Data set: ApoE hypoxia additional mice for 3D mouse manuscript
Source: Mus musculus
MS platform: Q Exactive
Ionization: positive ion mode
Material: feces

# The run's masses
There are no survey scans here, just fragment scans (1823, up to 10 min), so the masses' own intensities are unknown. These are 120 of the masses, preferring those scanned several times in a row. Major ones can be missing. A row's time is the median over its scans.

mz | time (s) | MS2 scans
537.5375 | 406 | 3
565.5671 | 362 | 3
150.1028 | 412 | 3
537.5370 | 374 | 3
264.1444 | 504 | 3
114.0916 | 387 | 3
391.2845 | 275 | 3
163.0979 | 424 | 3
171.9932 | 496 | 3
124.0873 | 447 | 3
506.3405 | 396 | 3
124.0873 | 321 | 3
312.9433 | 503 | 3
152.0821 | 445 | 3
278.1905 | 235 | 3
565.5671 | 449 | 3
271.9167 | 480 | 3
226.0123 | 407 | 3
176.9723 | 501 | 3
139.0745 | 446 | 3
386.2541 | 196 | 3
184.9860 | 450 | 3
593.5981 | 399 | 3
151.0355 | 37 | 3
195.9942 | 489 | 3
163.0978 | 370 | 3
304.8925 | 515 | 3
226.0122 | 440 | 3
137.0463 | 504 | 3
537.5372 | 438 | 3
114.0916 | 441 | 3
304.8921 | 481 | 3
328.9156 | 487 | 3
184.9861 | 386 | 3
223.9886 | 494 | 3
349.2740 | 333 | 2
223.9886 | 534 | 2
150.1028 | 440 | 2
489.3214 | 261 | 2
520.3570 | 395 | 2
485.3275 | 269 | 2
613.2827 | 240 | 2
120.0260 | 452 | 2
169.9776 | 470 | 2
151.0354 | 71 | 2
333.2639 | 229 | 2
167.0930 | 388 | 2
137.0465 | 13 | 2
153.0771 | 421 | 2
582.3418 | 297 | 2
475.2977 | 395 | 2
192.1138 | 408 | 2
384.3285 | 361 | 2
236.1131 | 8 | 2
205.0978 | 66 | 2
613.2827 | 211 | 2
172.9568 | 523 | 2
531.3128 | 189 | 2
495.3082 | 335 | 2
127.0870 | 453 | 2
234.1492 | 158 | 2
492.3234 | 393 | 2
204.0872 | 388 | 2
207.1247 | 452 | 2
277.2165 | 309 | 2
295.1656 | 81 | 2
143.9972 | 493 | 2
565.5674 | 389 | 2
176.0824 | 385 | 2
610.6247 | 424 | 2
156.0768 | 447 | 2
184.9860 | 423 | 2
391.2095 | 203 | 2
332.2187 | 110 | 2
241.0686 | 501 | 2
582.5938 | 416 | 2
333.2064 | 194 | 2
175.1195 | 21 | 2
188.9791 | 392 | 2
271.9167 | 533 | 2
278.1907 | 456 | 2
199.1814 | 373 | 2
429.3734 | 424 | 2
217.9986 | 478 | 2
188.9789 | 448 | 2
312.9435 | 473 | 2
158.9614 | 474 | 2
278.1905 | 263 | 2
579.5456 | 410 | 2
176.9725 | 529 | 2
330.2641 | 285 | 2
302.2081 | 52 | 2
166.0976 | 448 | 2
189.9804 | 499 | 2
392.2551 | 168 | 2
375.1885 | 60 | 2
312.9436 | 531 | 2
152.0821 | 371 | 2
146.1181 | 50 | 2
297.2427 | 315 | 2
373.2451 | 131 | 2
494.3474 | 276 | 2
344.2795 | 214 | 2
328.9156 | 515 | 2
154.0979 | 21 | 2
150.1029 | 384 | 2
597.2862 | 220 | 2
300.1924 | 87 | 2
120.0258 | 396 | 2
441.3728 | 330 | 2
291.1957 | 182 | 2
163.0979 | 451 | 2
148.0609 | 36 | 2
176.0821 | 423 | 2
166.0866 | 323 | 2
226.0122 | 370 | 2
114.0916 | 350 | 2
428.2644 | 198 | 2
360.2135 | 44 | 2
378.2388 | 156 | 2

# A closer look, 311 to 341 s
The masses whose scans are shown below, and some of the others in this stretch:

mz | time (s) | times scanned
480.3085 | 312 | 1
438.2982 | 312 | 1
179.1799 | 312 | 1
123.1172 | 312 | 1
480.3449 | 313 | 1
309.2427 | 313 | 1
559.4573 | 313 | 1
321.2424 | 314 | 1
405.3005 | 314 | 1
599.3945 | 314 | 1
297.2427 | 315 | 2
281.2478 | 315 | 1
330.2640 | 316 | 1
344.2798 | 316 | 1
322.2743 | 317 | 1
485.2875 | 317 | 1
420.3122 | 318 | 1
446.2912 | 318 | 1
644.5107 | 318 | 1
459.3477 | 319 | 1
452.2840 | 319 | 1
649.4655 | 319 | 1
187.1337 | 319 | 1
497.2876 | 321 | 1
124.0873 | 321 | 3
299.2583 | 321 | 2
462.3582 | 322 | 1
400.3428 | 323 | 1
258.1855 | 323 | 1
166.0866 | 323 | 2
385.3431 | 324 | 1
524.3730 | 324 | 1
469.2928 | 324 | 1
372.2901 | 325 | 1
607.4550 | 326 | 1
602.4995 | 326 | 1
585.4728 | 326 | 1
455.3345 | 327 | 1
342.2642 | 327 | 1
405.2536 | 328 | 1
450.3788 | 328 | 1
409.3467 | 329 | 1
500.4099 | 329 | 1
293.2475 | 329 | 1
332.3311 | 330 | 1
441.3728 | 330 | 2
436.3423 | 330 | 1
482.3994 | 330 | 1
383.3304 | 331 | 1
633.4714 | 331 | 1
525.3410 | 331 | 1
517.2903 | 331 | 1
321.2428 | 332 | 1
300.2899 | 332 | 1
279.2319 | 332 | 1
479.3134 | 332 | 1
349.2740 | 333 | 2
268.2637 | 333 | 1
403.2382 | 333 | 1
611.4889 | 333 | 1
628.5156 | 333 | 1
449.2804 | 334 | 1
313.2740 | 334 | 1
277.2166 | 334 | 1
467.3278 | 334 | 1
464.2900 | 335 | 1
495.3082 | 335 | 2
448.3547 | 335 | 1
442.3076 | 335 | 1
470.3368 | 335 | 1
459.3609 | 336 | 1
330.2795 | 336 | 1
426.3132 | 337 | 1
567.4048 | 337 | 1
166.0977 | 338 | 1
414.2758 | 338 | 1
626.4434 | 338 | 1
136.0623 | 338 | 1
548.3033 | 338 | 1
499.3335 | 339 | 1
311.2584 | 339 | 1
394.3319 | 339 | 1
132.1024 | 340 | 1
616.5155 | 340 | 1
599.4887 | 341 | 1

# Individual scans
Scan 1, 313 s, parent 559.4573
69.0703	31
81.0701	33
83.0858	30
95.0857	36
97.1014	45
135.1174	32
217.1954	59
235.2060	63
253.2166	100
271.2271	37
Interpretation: Tentative composition C32H63O7+. Confidence 0.53.
Possible structures for C32H62O7 [M+H]+ (probability):
- O=C(O)CCCCCCCCC(O)CCCCCCOC(=O)CCCCCCCCC(O)CCCCCCO (7%)
- O=C(O)CCCCCCCCC(CCCCCCO)OC(=O)CCCCCCCCC(O)CCCCCCO (6%)
- something else (87%)
Annotated peaks:
- 69.0703 = C5H9+
- 81.0701 = C6H9+
- 83.0858 = C6H11+
- 95.0857 = C7H11+
- 97.1014 = C7H13+
- 135.1174 = C10H15+
- 217.1954 = C16H25+
- 235.2060 = C16H27O+
- 253.2166 = C16H29O2+
- 271.2271 = C16H31O3+

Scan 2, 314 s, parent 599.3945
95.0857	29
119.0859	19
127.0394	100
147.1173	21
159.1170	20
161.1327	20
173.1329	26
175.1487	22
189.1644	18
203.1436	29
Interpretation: C36H55O7+; most likely C36H54O7 as [M+H]+. No structure assigned. Confidence 0.73.
Annotated peaks:
- 95.0857 = C7H11+
- 119.0859 = C9H11+
- 127.0394 = C6H7O3+
- 147.1173 = C11H15+
- 159.1170 = C12H15+
- 161.1327 = C12H17+
- 173.1329 = C13H17+
- 175.1487 = C13H19+
- 189.1644 = C14H21+
- 203.1436 = C14H19O+

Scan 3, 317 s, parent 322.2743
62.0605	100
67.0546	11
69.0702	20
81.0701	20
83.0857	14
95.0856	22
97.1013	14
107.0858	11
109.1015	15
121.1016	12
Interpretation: Tentatively the lipid NAE 18:3 (C20H35NO2, [M+H]+). Confidence 0.94.
Annotated peaks:
- 62.0605 = C2H8NO+
- 67.0546 = C5H7+
- 69.0702 = C5H9+
- 81.0701 = C6H9+
- 83.0857 = C6H11+
- 95.0856 = C7H11+
- 97.1013 = C7H13+
- 107.0858 = C8H11+
- 109.1015 = C8H13+
- 121.1016 = C9H13+

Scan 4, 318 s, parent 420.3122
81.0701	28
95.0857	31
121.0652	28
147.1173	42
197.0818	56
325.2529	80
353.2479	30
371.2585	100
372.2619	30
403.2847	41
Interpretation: C25H42NO4+; most likely C25H38O4 as [M+NH4]+. No structure assigned. Confidence 0.94. Likely class: Steroids and steroid derivatives.
Possible structures for C25H38O4 [M+NH4]+ (probability):
- COC(=O)CCC(C)C1CCC2C3CCC4CC(=O)CCC4(C)C3CC(=O)C12C (11%)
- Methyl 3,6-dioxo-5beta-cholan-24-oate, COC(=O)CCC(C)C1CCC2C3CC(=O)C4CC(=O)CCC4(C)C3CCC12C (4%)
- something else (85%)
Annotated peaks:
- 81.0701 = C6H9+
- 95.0857 = C7H11+
- 121.0652 = C8H9O+
- 147.1173 = C11H15+
- 197.0818 = C10H13O4+
- 325.2529 = C23H33O+
- 353.2479 = C24H33O2+
- 371.2585 = C24H35O3+
- 403.2847 = C25H39O4+ (loss of NH3)

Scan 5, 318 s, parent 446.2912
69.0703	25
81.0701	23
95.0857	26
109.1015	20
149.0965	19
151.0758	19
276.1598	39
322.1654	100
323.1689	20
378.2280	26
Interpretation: C26H40NO5+; most likely C26H39NO5 as [M+H]+. No structure assigned. Confidence 0.71.
Annotated peaks:
- 69.0703 = C5H9+
- 81.0701 = C6H9+
- 95.0857 = C7H11+
- 109.1015 = C8H13+
- 149.0965 = C10H13O+
- 151.0758 = C9H11O2+
- 276.1598 = C16H22NO3+
- 322.1654 = C17H24NO5+
- 378.2280 = C21H32NO5+ (loss of C5H8)

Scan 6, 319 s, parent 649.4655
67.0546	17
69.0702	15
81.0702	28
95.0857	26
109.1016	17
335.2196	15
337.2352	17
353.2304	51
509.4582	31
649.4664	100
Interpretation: Low-mass fragments fit 109.1016 C8H13+, 95.0857 C7H11+, 81.0702 C6H9+, 69.0702 C5H9+, 67.0546 C5H7+. No formula scored well. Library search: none.

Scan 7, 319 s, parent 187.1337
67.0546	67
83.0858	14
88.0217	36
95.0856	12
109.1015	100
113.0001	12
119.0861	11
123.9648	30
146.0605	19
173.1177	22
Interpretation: C10H19O3+; most likely C10H18O3 as [M+H]+. No structure assigned. Confidence 0.77.
Possible structures for C10H18O3 [M+H]+ (probability):
- Methyl 9-oxononanoate, COC(=O)CCCCCCCC=O (23%)
- something else (77%)
Annotated peaks:
- 67.0546 = C5H7+
- 83.0858 = C6H11+
- 95.0856 = C7H11+ (loss of C3H8O3)
- 109.1015 = C8H13+ (loss of C2H6O3)
- 119.0861 = C9H11+
- 173.1177 = C9H17O3+ (loss of CH2)

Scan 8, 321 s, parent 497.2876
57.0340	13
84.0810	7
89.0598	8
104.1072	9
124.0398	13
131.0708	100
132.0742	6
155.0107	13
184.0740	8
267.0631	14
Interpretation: Tentative composition C23H46O9P+.
Annotated peaks:
- 57.0340 = C3H5O+
- 89.0598 = C4H9O2+
- 131.0708 = C6H11O3+
- 155.0107 = C3H8O5P+
- 267.0631 = C9H16O7P+

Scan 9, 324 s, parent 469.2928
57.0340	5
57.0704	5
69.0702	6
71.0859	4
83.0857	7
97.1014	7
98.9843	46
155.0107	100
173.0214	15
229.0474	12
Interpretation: [M+H]+ of LPG O-16:1, C22H45O8P. Confidence 0.93.
Annotated peaks:
- 57.0340 = C3H5O+
- 57.0704 = C4H9+
- 69.0702 = C5H9+
- 71.0859 = C5H11+
- 83.0857 = C6H11+
- 97.1014 = C7H13+
- 98.9843 = H4O4P+
- 155.0107 = C3H8O5P+
- 173.0214 = C3H10O6P+
- 229.0474 = C6H14O7P+

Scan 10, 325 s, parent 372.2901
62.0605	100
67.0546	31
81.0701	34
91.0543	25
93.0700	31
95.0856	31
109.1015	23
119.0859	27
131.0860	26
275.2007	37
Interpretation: Fragments are those of a N-acylethanolamine. Mass fits NAE 22:6, C24H37NO2, as [M+H]+.
Annotated peaks:
- 62.0605 = C2H8NO+
- 67.0546 = C5H7+
- 81.0701 = C6H9+
- 91.0543 = C7H7+
- 93.0700 = C7H9+
- 95.0856 = C7H11+
- 109.1015 = C8H13+
- 119.0859 = C9H11+
- 131.0860 = C10H11+
- 275.2007 = C18H27O2+ (loss of C6H11N)

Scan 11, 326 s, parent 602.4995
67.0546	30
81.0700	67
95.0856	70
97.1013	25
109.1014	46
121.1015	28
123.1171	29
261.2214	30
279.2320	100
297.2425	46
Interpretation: Ion formula C34H68NO7+; adduct and structure open. Confidence 0.94.
Annotated peaks:
- 67.0546 = C5H7+
- 81.0700 = C6H9+
- 95.0856 = C7H11+
- 97.1013 = C7H13+
- 109.1014 = C8H13+
- 121.1015 = C9H13+
- 123.1171 = C9H15+
- 261.2214 = C18H29O+
- 279.2320 = C18H31O2+
- 297.2425 = C18H33O3+

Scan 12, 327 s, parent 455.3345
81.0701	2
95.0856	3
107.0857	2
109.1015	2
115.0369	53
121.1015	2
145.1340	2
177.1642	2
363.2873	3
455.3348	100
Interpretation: C24H48NaO6+; most likely C24H48O6 as [M+Na]+. No structure assigned. Confidence 0.94.
Annotated peaks:
- 95.0856 = C7H11+
- 109.1015 = C8H13+
- 115.0369 = C3H8NaO3+
- 121.1015 = C9H13+
- 363.2873 = C21H40NaO3+ (loss of C3H8O3)
- 455.3348 = C24H48NaO6+ precursor

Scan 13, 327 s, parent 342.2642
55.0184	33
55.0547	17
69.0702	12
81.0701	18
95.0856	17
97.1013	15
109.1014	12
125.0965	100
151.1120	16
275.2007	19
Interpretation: Ion formula C19H36NO4+; adduct and structure open. Confidence 1.00.
Annotated peaks:
- 55.0184 = C3H3O+
- 55.0547 = C4H7+
- 69.0702 = C5H9+
- 81.0701 = C6H9+
- 95.0856 = C7H11+
- 97.1013 = C7H13+
- 109.1014 = C8H13+
- 125.0965 = C8H13O+
- 151.1120 = C10H15O+
- 275.2007 = C18H27O2+

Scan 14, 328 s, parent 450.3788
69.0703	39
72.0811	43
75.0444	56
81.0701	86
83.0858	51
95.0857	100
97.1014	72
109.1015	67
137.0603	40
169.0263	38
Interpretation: Elutes with scan 12, and together they fit one molecule, C24H48O6, as [M+Na]+ there and [M+NH4]+ here. The ion is then C24H52NO6+.
Annotated peaks:
- 69.0703 = C5H9+
- 75.0444 = C3H7O2+
- 81.0701 = C6H9+
- 83.0858 = C6H11+
- 95.0857 = C7H11+
- 97.1014 = C7H13+
- 109.1015 = C8H13+
- 137.0603 = C8H9O2+

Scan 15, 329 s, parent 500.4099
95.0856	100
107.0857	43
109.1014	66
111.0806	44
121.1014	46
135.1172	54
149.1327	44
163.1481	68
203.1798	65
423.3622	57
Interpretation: Tentative composition C32H54NO3+. Confidence 0.76.
Annotated peaks:
- 95.0856 = C7H11+
- 107.0857 = C8H11+
- 109.1014 = C8H13+
- 111.0806 = C7H11O+
- 121.1014 = C9H13+
- 135.1172 = C10H15+
- 149.1327 = C11H17+
- 163.1481 = C12H19+
- 203.1798 = C15H23+
- 423.3622 = C30H47O+ (loss of C2H7NO2)

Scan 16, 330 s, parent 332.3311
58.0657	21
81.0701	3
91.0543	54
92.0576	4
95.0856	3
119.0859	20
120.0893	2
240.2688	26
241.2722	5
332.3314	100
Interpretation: Benzyl-dimethyl-tetradecylammonium, CCCCCCCCCCCCCC[N+](C)(C)Cc1ccccc1 or a close isomer (C23H42N, [M]+). Confidence 0.90.
Annotated peaks:
- 58.0657 = C3H8N+
- 81.0701 = C6H9+
- 91.0543 = C7H7+
- 95.0856 = C7H11+
- 119.0859 = C9H11+
- 240.2688 = C16H34N+ (loss of C7H8)
- 332.3314 = C23H42N+ precursor

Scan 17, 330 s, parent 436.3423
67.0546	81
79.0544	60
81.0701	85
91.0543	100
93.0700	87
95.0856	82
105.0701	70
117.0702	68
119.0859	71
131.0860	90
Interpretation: Ion formula C26H46NO4+; adduct and structure open. Confidence 0.99.
Annotated peaks:
- 67.0546 = C5H7+
- 79.0544 = C6H7+
- 81.0701 = C6H9+
- 91.0543 = C7H7+
- 93.0700 = C7H9+
- 95.0856 = C7H11+
- 105.0701 = C8H9+
- 117.0702 = C9H9+
- 119.0859 = C9H11+
- 131.0860 = C10H11+

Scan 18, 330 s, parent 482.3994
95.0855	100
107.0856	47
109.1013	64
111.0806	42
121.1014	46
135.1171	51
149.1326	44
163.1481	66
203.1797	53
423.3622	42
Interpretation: Tentative composition C32H52NO2+. This ion alone may not settle the call. Confidence 0.86.
Annotated peaks:
- 95.0855 = C7H11+
- 107.0856 = C8H11+
- 109.1013 = C8H13+
- 111.0806 = C7H11O+
- 121.1014 = C9H13+
- 135.1171 = C10H15+
- 149.1326 = C11H17+
- 163.1481 = C12H19+
- 203.1797 = C15H23+
- 423.3622 = C30H47O+ (loss of C2H5NO)

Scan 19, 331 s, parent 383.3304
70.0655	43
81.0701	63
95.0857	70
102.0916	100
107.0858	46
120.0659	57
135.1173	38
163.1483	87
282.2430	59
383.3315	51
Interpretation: Low-mass fragments fit 163.1483 C12H19+, 135.1173 C10H15+, 120.0659 C4H10NO3+, 107.0858 C8H11+, 102.0916 C5H12NO+, 95.0857 C7H11+, 81.0701 C6H9+, 70.0655 C4H8N+. Possible markers: 70.0655 (proline immonium). No formula scored well. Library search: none.

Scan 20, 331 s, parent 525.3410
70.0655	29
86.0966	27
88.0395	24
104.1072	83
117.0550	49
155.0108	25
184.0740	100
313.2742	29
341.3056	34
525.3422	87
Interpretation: Low-mass fragments fit 117.0550 C5H9O3+, 104.1072 C5H14NO+, 88.0395 C3H6NO2+, 86.0966 C5H12N+, 70.0655 C4H8N+. Possible markers: 104.1072 (choline), 70.0655 (proline immonium). No formula scored well. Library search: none.

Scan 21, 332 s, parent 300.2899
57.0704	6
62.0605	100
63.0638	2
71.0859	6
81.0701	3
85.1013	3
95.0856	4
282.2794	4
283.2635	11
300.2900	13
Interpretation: [M+H]+ of Palmitoylethanolamide (C18H37NO2); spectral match. C(CCC)CCCCCCCCCCCC(=O)NCCO Shorthand NAE 16:0. The spectrum does not place double bonds or branches.
Annotated peaks:
- 57.0704 = C4H9+
- 62.0605 = C2H8NO+
- 71.0859 = C5H11+
- 81.0701 = C6H9+
- 85.1013 = C6H13+
- 95.0856 = C7H11+
- 282.2794 = C18H36NO+ (loss of H2O)
- 283.2635 = C18H35O2+ (loss of NH3)
- 300.2900 = C18H38NO2+ precursor

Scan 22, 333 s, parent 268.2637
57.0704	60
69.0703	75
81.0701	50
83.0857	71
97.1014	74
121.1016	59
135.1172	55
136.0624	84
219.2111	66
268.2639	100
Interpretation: Tentative composition C17H34NO+. Confidence 0.80.
Annotated peaks:
- 57.0704 = C4H9+
- 69.0703 = C5H9+
- 81.0701 = C6H9+
- 83.0857 = C6H11+
- 97.1014 = C7H13+
- 121.1016 = C9H13+
- 135.1172 = C10H15+
- 219.2111 = C16H27+
- 268.2639 = C17H34NO+ precursor

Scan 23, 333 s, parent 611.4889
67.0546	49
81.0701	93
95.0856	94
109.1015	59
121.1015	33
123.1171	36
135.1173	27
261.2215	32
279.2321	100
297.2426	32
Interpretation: Tentative composition C36H67O7+. Confidence 0.77.
Possible structures for C36H68O8 [M+H-H2O]+ (probability):
- CCCCCC=CCC(O)C(O)CCCCCCCC(=O)OC(CCCCCCCC(=O)O)C(O)CCCCCCCCO (in silico) (7%)
- CCCCCC=CCC(O)C(O)CCCCCCCC(=O)OC(CCCCCCCC(=O)O)C(O)CC(O)CCCCCC (in silico) (6%)
- something else (87%)
Annotated peaks:
- 67.0546 = C5H7+
- 81.0701 = C6H9+
- 95.0856 = C7H11+
- 109.1015 = C8H13+
- 121.1015 = C9H13+
- 123.1171 = C9H15+
- 135.1173 = C10H15+
- 261.2215 = C18H29O+
- 279.2321 = C18H31O2+
- 297.2426 = C18H33O3+

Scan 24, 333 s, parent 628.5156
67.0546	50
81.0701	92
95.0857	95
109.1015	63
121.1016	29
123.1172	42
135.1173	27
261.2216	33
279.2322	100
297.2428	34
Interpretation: C36H70NO7+; most likely C36H66O7 as [M+NH4]+. No structure assigned. Confidence 0.94.
Annotated peaks:
- 67.0546 = C5H7+
- 81.0701 = C6H9+
- 95.0857 = C7H11+
- 109.1015 = C8H13+
- 121.1016 = C9H13+
- 123.1172 = C9H15+
- 135.1173 = C10H15+
- 261.2216 = C18H29O+
- 279.2322 = C18H31O2+
- 297.2428 = C18H33O3+

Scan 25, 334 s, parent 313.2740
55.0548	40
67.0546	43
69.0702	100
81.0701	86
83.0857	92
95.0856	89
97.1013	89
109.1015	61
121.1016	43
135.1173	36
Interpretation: Ion formula C19H37O3+; adduct and structure open. Confidence 1.00.
Annotated peaks:
- 55.0548 = C4H7+
- 67.0546 = C5H7+
- 69.0702 = C5H9+
- 81.0701 = C6H9+
- 83.0857 = C6H11+
- 95.0856 = C7H11+
- 97.1013 = C7H13+
- 109.1015 = C8H13+
- 121.1016 = C9H13+
- 135.1173 = C10H15+

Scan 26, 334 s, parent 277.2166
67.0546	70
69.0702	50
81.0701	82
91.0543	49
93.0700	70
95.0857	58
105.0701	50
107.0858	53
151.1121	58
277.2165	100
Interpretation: Ion formula C18H29O2+; adduct and structure open. Confidence 1.00.
Annotated peaks:
- 67.0546 = C5H7+
- 69.0702 = C5H9+
- 81.0701 = C6H9+
- 91.0543 = C7H7+
- 93.0700 = C7H9+
- 95.0857 = C7H11+
- 105.0701 = C8H9+
- 107.0858 = C8H11+
- 151.1121 = C10H15O+
- 277.2165 = C18H29O2+ precursor

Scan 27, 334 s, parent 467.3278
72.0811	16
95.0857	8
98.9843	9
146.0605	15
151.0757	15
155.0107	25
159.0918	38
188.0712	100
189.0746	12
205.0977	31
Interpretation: Tentative: FA 18:2 amide of tryptophan (C29H42N2O3, [M+H]+).
Annotated peaks:
- 95.0857 = C7H11+
- 146.0605 = C9H8NO+
- 159.0918 = C10H11N2+
- 188.0712 = C11H10NO2+
- 205.0977 = C11H13N2O2+

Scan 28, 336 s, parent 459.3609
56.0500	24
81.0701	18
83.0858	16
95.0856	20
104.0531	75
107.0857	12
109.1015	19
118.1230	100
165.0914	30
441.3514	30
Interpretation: C25H51N2O3S+; most likely C25H50N2O3S as [M+H]+. No structure assigned. A better scan would help confirm this. Confidence 0.77.
Annotated peaks:
- 56.0500 = C3H6N+
- 81.0701 = C6H9+
- 83.0858 = C6H11+
- 95.0856 = C7H11+
- 104.0531 = C4H10NS+
- 107.0857 = C8H11+
- 109.1015 = C8H13+
- 118.1230 = C6H16NO+
- 165.0914 = C10H13O2+
- 441.3514 = C25H49N2O2S+ (loss of H2O)

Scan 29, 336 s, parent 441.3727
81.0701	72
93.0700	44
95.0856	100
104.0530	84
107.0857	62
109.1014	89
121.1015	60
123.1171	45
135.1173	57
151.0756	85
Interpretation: Precursor ion composition C30H49O2+; no structure assigned.
Annotated peaks:
- 81.0701 = C6H9+
- 93.0700 = C7H9+
- 95.0856 = C7H11+
- 107.0857 = C8H11+
- 109.1014 = C8H13+
- 121.1015 = C9H13+
- 123.1171 = C9H15+
- 135.1173 = C10H15+
- 151.0756 = C9H11O2+

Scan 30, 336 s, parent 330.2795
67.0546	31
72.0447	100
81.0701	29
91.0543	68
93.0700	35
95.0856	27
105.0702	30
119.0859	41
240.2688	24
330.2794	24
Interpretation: Ion formula C22H36NO+; adduct and structure open. Confidence 0.99.
Annotated peaks:
- 67.0546 = C5H7+
- 72.0447 = C3H6NO+
- 81.0701 = C6H9+
- 91.0543 = C7H7+
- 93.0700 = C7H9+
- 95.0856 = C7H11+
- 105.0702 = C8H9+
- 119.0859 = C9H11+
- 330.2794 = C22H36NO+ precursor

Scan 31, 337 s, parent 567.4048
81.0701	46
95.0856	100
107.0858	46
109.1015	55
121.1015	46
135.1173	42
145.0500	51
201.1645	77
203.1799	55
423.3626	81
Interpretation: Ion formula C36H55O5+; adduct and structure open. Confidence 0.97. Likely class: Prenol lipids.
Annotated peaks:
- 81.0701 = C6H9+
- 95.0856 = C7H11+
- 107.0858 = C8H11+
- 109.1015 = C8H13+
- 121.1015 = C9H13+
- 135.1173 = C10H15+
- 145.0500 = C6H9O4+
- 201.1645 = C15H21+
- 203.1799 = C15H23+
- 423.3626 = C30H47O+

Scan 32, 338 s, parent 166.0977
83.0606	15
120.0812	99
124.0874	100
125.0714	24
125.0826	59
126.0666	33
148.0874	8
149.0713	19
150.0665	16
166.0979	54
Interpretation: Ion formula C8H12N3O+; adduct and structure open. Confidence 0.96.
Annotated peaks:
- 83.0606 = C4H7N2+ (loss of C4H5NO)
- 124.0874 = C6H10N3+ (loss of C2H2O)
- 125.0714 = C6H9N2O+ (loss of C2H3N)
- 126.0666 = C5H8N3O+ (loss of C3H4)
- 148.0874 = C8H10N3+ (loss of H2O)
- 149.0713 = C8H9N2O+ (loss of NH3)
- 150.0665 = C7H8N3O+ (loss of CH4)
- 166.0979 = C8H12N3O+ precursor

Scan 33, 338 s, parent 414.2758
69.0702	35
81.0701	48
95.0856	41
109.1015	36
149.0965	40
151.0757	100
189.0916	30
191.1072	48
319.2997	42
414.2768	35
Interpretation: Low-mass fragments fit 149.0965 C10H13O+, 109.1015 C8H13+, 95.0856 C7H11+, 81.0701 C6H9+, 69.0702 C5H9+. Ranked ion formulas (unconfirmed): C24H36N3O3+, score 0.28. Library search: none.

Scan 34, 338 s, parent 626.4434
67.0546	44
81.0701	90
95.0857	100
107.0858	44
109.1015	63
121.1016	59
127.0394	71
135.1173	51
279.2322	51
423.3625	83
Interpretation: Low-mass fragments fit 135.1173 C10H15+, 127.0394 C6H7O3+, 121.1016 C9H13+, 109.1015 C8H13+, 107.0858 C8H11+, 95.0857 C7H11+, 81.0701 C6H9+, 67.0546 C5H7+. Ranked ion formulas (unconfirmed): C38H60NO6+, score 0.37. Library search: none.

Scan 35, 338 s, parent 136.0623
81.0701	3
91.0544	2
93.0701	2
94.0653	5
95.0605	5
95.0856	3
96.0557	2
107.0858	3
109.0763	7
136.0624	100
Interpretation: Tentative composition C5H6N5+.

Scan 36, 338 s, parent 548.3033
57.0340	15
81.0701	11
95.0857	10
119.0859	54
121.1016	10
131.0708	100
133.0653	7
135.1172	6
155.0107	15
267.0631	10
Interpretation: Low-mass fragments fit 135.1172 C10H15+, 131.0708 C6H11O3+, 121.1016 C9H13+, 119.0859 C9H11+, 95.0857 C7H11+, 81.0701 C6H9+, 57.0340 C3H5O+. No formula scored well. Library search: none.

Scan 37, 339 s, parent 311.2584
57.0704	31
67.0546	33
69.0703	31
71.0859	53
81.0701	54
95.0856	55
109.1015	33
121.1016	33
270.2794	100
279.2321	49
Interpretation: Neutral losses: CH4O to 279.2321. Low-mass fragments fit 121.1016 C9H13+, 109.1015 C8H13+, 95.0856 C7H11+, 81.0701 C6H9+, 71.0859 C5H11+, 69.0703 C5H9+, 67.0546 C5H7+, 57.0704 C4H9+. No formula scored well. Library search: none.

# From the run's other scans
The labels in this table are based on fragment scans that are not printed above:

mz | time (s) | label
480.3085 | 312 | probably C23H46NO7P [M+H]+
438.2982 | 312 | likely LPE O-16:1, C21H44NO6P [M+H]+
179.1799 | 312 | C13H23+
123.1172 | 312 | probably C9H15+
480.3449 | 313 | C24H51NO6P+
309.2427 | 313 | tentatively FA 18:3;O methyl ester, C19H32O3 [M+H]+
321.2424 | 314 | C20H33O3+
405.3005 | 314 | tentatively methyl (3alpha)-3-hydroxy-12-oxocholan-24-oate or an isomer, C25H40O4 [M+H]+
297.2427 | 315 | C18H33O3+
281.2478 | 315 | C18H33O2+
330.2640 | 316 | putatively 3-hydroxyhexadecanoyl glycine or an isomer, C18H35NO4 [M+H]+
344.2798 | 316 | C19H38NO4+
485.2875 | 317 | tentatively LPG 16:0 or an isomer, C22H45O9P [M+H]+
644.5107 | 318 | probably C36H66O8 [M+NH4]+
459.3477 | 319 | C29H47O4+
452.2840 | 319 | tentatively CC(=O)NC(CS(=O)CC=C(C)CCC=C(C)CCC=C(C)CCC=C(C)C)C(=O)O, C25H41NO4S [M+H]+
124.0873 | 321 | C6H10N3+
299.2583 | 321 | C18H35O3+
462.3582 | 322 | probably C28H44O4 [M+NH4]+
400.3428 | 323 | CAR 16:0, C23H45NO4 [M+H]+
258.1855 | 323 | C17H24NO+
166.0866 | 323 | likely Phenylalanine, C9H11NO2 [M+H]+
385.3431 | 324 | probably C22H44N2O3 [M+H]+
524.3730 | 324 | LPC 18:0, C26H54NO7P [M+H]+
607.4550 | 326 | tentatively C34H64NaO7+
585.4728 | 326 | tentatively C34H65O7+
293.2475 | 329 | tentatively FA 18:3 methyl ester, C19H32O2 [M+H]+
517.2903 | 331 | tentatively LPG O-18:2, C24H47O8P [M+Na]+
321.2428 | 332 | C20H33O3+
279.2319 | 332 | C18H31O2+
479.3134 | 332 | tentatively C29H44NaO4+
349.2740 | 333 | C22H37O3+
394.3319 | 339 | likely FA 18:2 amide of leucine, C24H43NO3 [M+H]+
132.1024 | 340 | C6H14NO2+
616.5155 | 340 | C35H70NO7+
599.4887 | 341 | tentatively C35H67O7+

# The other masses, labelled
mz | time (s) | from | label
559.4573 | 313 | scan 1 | tentatively C32H63O7+
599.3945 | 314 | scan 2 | probably C36H54O7 [M+H]+
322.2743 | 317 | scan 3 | tentatively NAE 18:3, C20H35NO2 [M+H]+
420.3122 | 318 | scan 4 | probably C25H38O4 [M+NH4]+
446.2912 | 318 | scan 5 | probably C26H39NO5 [M+H]+
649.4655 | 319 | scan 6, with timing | probably [M+Na]+ of the molecule that gives 644.5107 (C36H66O8)
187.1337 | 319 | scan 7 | probably C10H18O3 [M+H]+
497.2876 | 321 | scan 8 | tentatively C23H46O9P+
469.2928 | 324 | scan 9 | LPG O-16:1, C22H45O8P [M+H]+
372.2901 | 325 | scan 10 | NAE 22:6, C24H37NO2 [M+H]+
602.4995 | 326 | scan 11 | C34H68NO7+
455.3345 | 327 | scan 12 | probably C24H48O6 [M+Na]+
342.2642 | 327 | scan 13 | C19H36NO4+
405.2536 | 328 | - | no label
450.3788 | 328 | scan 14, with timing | probably [M+NH4]+ of the molecule that gives 455.3345 (C24H48O6)
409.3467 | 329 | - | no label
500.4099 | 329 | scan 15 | tentatively C32H54NO3+
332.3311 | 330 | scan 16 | Benzyl-dimethyl-tetradecylammonium or an isomer, C23H42N [M]+, usually a lab contaminant
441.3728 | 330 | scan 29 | C30H49O2+
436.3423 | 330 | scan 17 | C26H46NO4+
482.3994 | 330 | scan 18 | tentatively C32H52NO2+
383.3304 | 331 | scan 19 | no label
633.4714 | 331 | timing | probably [M+Na]+ of the molecule that gives 628.5156 (C36H66O7)
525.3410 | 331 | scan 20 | no label
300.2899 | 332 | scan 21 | putatively Palmitoylethanolamide or an isomer, C18H37NO2 [M+H]+
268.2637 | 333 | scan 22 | tentatively C17H34NO+
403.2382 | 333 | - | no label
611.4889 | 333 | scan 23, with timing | probably [M+H]+ of the molecule that gives 628.5156 (C36H66O7)
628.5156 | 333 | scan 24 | probably C36H66O7 [M+NH4]+
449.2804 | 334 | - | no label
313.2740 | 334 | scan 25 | C19H37O3+
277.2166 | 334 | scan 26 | C18H29O2+
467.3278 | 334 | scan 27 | tentatively FA 18:2 amide of tryptophan or an isomer, C29H42N2O3 [M+H]+
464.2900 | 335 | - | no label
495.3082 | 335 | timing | probably [M+H]+ of the molecule that gives 517.2903 (tentatively LPG O-18:2)
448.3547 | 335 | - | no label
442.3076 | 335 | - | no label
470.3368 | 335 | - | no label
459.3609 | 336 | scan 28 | probably C25H50N2O3S [M+H]+
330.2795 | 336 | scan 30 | C22H36NO+
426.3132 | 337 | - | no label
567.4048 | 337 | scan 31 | C36H55O5+
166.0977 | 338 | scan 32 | C8H12N3O+
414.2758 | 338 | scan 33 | no label
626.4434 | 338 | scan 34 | no label
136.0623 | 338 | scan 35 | tentatively C5H6N5+
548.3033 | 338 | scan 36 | no label
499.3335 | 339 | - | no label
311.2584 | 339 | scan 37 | no label

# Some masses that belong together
- At 318 s, 2 masses probably come from one molecule, C36H66O8: 644.5107 [M+NH4]+ and 649.4655 [M+Na]+.
- At 327 s, 2 masses probably come from one molecule, C24H48O6: 455.3345 [M+Na]+ and 450.3788 [M+NH4]+.
- At 331 s, 2 masses probably come from one molecule, tentatively LPG O-18:2 (C24H47O8P): 517.2903 [M+Na]+ and 495.3082 [M+H]+.
- At 333 s, 3 masses probably come from one molecule, C36H66O7: 628.5156 [M+NH4]+, 611.4889 [M+H]+ and 633.4714 [M+Na]+.